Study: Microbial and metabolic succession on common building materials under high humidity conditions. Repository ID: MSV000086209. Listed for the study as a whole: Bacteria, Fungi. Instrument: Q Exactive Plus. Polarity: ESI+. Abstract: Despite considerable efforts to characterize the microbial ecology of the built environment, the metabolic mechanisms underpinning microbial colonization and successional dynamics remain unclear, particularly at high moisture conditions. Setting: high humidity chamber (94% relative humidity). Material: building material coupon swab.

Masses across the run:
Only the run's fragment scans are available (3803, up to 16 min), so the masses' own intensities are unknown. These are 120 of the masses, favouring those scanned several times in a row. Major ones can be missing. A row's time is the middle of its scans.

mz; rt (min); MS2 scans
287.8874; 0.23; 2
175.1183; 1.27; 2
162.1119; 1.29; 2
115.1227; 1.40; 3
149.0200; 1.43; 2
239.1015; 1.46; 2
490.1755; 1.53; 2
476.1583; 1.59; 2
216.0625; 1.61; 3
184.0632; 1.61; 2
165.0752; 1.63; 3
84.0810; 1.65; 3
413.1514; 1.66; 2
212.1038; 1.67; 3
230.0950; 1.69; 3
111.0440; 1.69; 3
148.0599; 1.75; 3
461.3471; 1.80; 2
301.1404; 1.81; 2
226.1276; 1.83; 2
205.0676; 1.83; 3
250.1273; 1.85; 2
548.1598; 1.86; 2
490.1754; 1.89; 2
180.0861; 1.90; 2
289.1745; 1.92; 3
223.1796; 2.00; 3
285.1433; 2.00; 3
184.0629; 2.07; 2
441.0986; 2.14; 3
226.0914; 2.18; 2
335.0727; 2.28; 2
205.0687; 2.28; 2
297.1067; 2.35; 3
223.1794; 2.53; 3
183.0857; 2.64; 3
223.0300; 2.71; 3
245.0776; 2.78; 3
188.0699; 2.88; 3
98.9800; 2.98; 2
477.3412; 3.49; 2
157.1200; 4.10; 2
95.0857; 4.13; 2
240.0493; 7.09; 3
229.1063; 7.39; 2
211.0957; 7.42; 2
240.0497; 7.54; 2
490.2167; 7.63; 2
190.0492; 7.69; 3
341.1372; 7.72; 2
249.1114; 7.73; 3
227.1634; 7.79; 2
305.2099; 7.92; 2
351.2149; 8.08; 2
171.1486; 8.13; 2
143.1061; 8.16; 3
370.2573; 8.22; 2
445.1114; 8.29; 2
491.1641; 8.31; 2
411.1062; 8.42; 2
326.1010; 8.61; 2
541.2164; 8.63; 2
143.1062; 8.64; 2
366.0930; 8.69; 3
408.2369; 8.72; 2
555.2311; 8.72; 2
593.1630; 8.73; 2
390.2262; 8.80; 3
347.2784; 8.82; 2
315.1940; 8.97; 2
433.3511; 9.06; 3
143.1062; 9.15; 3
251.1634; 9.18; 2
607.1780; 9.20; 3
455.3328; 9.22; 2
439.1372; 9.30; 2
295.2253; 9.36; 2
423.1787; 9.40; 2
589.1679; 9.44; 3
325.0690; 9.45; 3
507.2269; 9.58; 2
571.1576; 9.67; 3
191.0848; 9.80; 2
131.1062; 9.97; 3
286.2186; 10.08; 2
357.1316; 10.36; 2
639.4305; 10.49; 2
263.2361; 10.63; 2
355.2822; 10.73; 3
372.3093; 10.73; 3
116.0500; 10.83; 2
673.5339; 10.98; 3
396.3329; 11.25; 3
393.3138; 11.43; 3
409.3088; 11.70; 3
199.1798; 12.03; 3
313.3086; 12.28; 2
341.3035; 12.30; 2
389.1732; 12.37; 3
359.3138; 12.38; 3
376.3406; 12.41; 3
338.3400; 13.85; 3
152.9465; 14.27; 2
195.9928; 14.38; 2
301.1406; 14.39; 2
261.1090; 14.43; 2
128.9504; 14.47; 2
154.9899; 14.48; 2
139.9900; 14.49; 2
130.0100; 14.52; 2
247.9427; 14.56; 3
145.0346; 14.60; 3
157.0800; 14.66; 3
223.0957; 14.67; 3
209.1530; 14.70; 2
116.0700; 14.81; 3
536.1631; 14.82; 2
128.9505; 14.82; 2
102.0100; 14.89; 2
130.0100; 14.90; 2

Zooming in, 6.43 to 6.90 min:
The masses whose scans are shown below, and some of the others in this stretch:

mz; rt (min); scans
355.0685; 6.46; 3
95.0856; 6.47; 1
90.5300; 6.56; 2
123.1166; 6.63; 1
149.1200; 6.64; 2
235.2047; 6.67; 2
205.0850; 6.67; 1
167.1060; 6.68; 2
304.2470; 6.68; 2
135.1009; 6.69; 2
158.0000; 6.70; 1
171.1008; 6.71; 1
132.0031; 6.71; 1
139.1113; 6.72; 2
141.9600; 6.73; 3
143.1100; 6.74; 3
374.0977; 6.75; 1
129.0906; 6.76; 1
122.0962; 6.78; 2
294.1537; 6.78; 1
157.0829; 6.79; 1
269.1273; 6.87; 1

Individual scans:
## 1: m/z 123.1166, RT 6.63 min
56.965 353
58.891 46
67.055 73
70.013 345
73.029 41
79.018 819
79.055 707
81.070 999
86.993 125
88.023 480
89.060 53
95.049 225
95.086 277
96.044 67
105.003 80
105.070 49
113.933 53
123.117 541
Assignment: Best ion formula, uncertain: C9H15+. This scan alone may not settle the call.

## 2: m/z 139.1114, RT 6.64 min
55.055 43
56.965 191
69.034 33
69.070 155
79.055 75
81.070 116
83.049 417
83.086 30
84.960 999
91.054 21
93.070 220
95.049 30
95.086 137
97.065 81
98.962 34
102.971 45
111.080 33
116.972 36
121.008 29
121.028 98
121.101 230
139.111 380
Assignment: The ion is C9H15O+. Confidence 1.00.
Fragment ions: 139.111 = C9H15O+ precursor | 121.101 = C9H13+ | 97.065 = C6H9O+ | 95.086 = C7H11+ | 93.070 = C7H9+ | 83.049 = C5H7O+ | 81.070 = C6H9+ | 79.055 = C6H7+ | 69.070 = C5H9+ | 55.055 = C4H7+
Ranked candidates for C9H14O [M+H]+: Trans,cis-2,6-Nonadienal, CCC=CCCC=CC=O, p=0.14 | 7-methyloct-6-en-1-yn-3-ol, C#CC(O)CCC=C(C)C, p=0.05 | CC(C)C1C=CC(=O)CC1, p=0.05 | something else, p=0.76

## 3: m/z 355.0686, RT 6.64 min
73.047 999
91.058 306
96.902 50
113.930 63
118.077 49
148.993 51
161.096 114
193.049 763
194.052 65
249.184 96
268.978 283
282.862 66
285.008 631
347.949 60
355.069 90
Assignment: Likely siloxane background ion. This scan alone may not settle the call. Confidence 0.93.

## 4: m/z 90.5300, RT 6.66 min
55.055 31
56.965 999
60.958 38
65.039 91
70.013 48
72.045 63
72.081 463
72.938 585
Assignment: Formula: undetermined. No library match.

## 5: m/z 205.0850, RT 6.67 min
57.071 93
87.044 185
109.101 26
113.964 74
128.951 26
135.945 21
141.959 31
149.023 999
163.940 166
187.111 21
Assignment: [M+H-H2O]+ of C12H14O4; best candidate, uncertain: Monobutyl phthalate, CCCCOC(=O)c1ccccc1C(=O)O. Confidence 0.65.
Fragment ions: 149.023 = C8H5O3+ | 87.044 = C4H7O2+ | 57.071 = C4H9+
Ranked candidates for C12H14O4 [M+H-H2O]+: Monobutyl phthalate, CCCCOC(=O)c1ccccc1C(=O)O, p=0.65 | something else, p=0.35

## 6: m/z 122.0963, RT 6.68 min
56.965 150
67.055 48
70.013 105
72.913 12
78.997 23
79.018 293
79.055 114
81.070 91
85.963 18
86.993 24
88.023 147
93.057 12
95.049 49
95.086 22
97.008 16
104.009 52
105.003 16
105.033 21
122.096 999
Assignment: The ion is C8H12N+. This scan alone may not settle the call.

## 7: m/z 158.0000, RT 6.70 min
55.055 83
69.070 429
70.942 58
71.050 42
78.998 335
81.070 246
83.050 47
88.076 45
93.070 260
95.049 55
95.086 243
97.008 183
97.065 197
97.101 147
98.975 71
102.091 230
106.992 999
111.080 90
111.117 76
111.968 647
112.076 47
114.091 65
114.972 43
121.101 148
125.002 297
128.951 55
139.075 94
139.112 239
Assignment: Formula: undetermined. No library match.

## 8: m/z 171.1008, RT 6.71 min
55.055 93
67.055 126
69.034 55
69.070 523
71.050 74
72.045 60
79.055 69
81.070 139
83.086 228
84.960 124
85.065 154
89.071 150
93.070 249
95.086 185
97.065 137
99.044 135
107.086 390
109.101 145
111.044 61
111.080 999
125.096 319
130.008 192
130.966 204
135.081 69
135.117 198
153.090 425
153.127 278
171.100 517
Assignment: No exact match. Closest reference: 6-[(2Z)-pent-2-en-1-yl]oxan-2-one, CCC=CCC1CCCC(=O)O1 ([M+H]+ 169.1223), shifted by +1.9793 (+O -CH2). Ion C9H15O3+, neutral C9H14O3. The formula is firmer than the structure.
Fragment ions: 171.100 = C9H15O3+ precursor | 153.090 = C9H13O2+ | 135.081 = C9H11O+ | 125.096 = C8H13O+ | 111.080 = C7H11O+ | 111.044 = C6H7O2+ | 109.101 = C8H13+ | 107.086 = C8H11+ | 99.044 = C5H7O2+ | 97.065 = C6H9O+ | 95.086 = C7H11+ | 93.070 = C7H9+ | 85.065 = C5H9O+ | 83.086 = C6H11+ | 81.070 = C6H9+ | 79.055 = C6H7+ | 71.050 = C4H7O+ | 69.070 = C5H9+ | 69.034 = C4H5O+ | 67.055 = C5H7+ | 55.055 = C4H7+

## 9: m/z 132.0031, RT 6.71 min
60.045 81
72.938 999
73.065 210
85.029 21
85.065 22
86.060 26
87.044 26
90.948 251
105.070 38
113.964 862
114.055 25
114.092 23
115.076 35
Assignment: Formula: undetermined. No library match.

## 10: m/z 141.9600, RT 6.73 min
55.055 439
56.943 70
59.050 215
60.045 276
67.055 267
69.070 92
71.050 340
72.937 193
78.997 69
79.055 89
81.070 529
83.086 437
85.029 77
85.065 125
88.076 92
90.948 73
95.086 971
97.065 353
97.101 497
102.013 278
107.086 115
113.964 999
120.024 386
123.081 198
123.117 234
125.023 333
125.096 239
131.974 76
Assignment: Formula: undetermined. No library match.

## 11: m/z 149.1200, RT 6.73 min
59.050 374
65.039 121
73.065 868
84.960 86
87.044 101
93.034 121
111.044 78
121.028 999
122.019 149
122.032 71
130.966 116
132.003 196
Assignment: Formula: undetermined. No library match.

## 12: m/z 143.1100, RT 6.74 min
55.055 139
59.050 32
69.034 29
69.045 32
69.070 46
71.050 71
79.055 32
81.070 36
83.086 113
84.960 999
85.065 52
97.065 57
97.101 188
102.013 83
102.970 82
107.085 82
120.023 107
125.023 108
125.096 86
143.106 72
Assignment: Formula: undetermined. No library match.

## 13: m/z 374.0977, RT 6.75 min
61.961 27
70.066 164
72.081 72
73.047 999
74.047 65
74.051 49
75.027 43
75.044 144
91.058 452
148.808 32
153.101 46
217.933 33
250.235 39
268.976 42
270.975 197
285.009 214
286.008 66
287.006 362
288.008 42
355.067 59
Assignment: Likely metal adduct ion. Confidence 0.53.

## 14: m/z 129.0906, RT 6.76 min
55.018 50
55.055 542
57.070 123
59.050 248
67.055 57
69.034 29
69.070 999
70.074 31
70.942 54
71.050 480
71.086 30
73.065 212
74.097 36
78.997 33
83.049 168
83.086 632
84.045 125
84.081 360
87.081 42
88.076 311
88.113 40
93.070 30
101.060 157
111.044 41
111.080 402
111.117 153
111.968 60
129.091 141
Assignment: Neutral losses: H2O to 111.080, CH2O2 to 83.086, C2H6O to 83.049, C2H4O2 to 69.070. Low-mass fragments fit 111.080 C7H11O+, 101.060 C5H9O2+, 88.076 C4H10NO+, 84.081 C5H10N+, 84.045 C4H6NO+, 83.086 C6H11+, 83.049 C5H7O+, 73.065 C4H9O+, 71.050 C4H7O+, 69.070 C5H9+, 67.055 C5H7+, 59.050 C3H7O+, 57.070 C4H9+, 55.055 C4H7+, 55.018 C3H3O+. Possible markers: 84.081 (lysine or pipecolate immonium). Formula: undetermined. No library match.

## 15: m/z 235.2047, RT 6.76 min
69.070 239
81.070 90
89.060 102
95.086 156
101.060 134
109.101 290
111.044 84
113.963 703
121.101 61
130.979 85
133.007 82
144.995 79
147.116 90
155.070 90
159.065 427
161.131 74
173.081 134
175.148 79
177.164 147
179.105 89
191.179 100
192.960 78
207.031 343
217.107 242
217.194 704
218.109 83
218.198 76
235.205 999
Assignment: Best ion formula, uncertain: C16H27O+.

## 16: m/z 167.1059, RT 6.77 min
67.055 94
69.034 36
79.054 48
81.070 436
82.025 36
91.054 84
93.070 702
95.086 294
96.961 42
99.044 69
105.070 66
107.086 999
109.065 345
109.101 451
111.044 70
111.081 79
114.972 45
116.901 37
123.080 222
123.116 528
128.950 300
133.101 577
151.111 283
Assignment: C10H15O2+; most likely C10H14O2 as [M+H]+. No structure assigned. Confidence 0.76.
Fragment ions: 123.116 = C9H15+ | 123.080 = C8H11O+ | 111.081 = C7H11O+ | 111.044 = C6H7O2+ | 109.101 = C8H13+ | 109.065 = C7H9O+ | 107.086 = C8H11+ | 105.070 = C8H9+ | 99.044 = C5H7O2+ | 95.086 = C7H11+ | 93.070 = C7H9+ | 91.054 = C7H7+ | 81.070 = C6H9+ | 79.054 = C6H7+ | 67.055 = C5H7+
Ranked candidates for C10H14O2 [M+H]+: Nepetalactone, CC1=COC(=O)C2C(C)CCC12, p=0.07 | Wine lactone, CC1=CC2OC(=O)C(C)C2CC1, p=0.04 | something else, p=0.89

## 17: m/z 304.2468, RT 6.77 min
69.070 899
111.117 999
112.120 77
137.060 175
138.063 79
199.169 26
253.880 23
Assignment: [M+NH4]+ of C16H30O4, probably 2,2,4-Trimethyl-1,3-pentadienol diisobutyrate, CC(C)C(=O)OCC(C)(C)C(OC(=O)C(C)C)C(C)C. Confidence 0.89.
Fragment ions: 137.060 = C8H9O2+ | 111.117 = C8H15+ | 69.070 = C5H9+
Ranked candidates for C16H30O4 [M+NH4]+: 2,2,4-Trimethyl-1,3-pentadienol diisobutyrate, CC(C)C(=O)OCC(C)(C)C(OC(=O)C(C)C)C(C)C, p=0.89 | something else, p=0.11

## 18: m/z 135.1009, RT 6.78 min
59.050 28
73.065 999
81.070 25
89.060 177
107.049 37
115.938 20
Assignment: [M+H]+ of C6H14O3, probably 2-(2-Ethoxyethoxy)ethanol, CCOCCOCCO. Confidence 0.80. Class: Organooxygen compounds.
Fragment ions: 89.060 = C4H9O2+ | 73.065 = C4H9O+ from *CCOCC
Ranked candidates for C6H14O3 [M+H]+: 2-(2-Ethoxyethoxy)ethanol, CCOCCOCCO, p=0.80 | something else, p=0.20

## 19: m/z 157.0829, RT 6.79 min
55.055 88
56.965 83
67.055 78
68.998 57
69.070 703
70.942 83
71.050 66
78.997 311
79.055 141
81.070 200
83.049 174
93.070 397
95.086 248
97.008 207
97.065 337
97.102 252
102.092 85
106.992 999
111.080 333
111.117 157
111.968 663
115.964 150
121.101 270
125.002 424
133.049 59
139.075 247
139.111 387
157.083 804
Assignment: Best ion formula, uncertain: C6H14NaO3+. This ion alone may not settle the call. Much of the strong signal is not assigned to this ion.

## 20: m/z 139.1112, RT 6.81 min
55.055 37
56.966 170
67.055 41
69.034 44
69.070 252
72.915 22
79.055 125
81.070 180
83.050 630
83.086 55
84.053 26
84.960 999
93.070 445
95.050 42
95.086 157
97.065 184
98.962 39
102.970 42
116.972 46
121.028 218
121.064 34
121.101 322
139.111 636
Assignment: The ion is C9H15O+. Confidence 1.00.
Fragment ions: 139.111 = C9H15O+ precursor | 121.101 = C9H13+ | 97.065 = C6H9O+ | 95.086 = C7H11+ | 95.050 = C6H7O+ | 93.070 = C7H9+ | 83.086 = C6H11+ | 83.050 = C5H7O+ | 81.070 = C6H9+ | 79.055 = C6H7+ | 69.070 = C5H9+ | 69.034 = C4H5O+ | 67.055 = C5H7+
Ranked candidates for C9H14O [M+H]+: Trans,cis-2,6-Nonadienal, CCC=CCCC=CC=O, p=0.14 | 7-methyloct-6-en-1-yn-3-ol, C#CC(O)CCC=C(C)C, p=0.05 | CC(C)C1C=CC(=O)CC1, p=0.05 | something else, p=0.76

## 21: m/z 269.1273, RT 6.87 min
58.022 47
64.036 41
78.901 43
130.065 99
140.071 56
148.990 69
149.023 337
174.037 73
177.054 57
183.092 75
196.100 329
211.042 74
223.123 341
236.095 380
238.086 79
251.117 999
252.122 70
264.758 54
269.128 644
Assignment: C16H17N2O2+; most likely C16H16N2O2 as [M+H]+. No structure assigned. Confidence 0.85.
Fragment ions: 269.128 = C16H17N2O2+ precursor | 251.117 = C16H15N2O+ | 238.086 = C15H12NO2+ | 236.095 = C15H12N2O+• | 223.123 = C15H15N2+ | 196.100 = C13H12N2+• | 183.092 = C12H11N2+ | 140.071 = C7H10NO2+ | 130.065 = C9H8N+
Ranked candidates for C16H16N2O2 [M+H]+: Rugulovasine B, CNC1Cc2c[nH]c3cccc(c23)C12C=C(C)C(=O)O2, p=0.14 | CC1=CC2(O)c3cccc4[nH]cc(c34)CC2N(C)C1=O, p=0.14 | CN1CC(C(=O)O)=CC2c3cccc4[nH]cc(c34)CC21, p=0.03 | something else, p=0.69

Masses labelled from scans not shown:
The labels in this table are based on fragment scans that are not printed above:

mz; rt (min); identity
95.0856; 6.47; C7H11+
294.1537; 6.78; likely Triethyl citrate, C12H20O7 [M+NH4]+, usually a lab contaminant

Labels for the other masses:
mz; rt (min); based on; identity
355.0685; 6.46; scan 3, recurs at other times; probably a siloxane background ion (perhaps background, or a peak's tail)
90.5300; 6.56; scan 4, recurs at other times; no label (perhaps background, or a peak's tail)
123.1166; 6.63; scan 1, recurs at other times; tentatively C9H15+ (perhaps background, or a peak's tail)
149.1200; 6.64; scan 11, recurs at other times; no label (perhaps background, or a peak's tail)
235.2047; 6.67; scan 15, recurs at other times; tentatively C16H27O+ (perhaps background, or a peak's tail)
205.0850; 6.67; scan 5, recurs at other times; tentatively Monobutyl phthalate, C12H14O4 [M+H-H2O]+, usually a lab contaminant (perhaps background, or a peak's tail)
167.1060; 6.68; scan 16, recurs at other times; probably C10H14O2 [M+H]+ (perhaps background, or a peak's tail)
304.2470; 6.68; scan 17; likely 2,2,4-Trimethyl-1,3-pentadienol diisobutyrate, C16H30O4 [M+NH4]+, usually a lab contaminant
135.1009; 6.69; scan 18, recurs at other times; likely 2-(2-Ethoxyethoxy)ethanol, C6H14O3 [M+H]+, usually a lab contaminant (perhaps background, or a peak's tail)
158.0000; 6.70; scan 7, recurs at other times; no label (perhaps background, or a peak's tail)
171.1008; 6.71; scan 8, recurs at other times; probably C9H14O3 [M+H]+ (perhaps background, or a peak's tail)
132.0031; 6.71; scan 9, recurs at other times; no label (perhaps background, or a peak's tail)
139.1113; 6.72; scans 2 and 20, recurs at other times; C9H15O+ (perhaps background, or a peak's tail)
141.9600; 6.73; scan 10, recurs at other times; no label (perhaps background, or a peak's tail)
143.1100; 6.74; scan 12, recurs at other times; no label (perhaps background, or a peak's tail)
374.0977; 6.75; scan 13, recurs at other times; probably a metal adduct ion (perhaps background, or a peak's tail)
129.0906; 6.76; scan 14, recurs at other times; no label (perhaps background, or a peak's tail)
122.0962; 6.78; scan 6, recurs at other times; probably C8H12N+ (perhaps background, or a peak's tail)
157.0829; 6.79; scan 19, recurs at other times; tentatively C6H14NaO3+ (the spectrum may be mixed) (perhaps background, or a peak's tail)
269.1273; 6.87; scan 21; probably C16H16N2O2 [M+H]+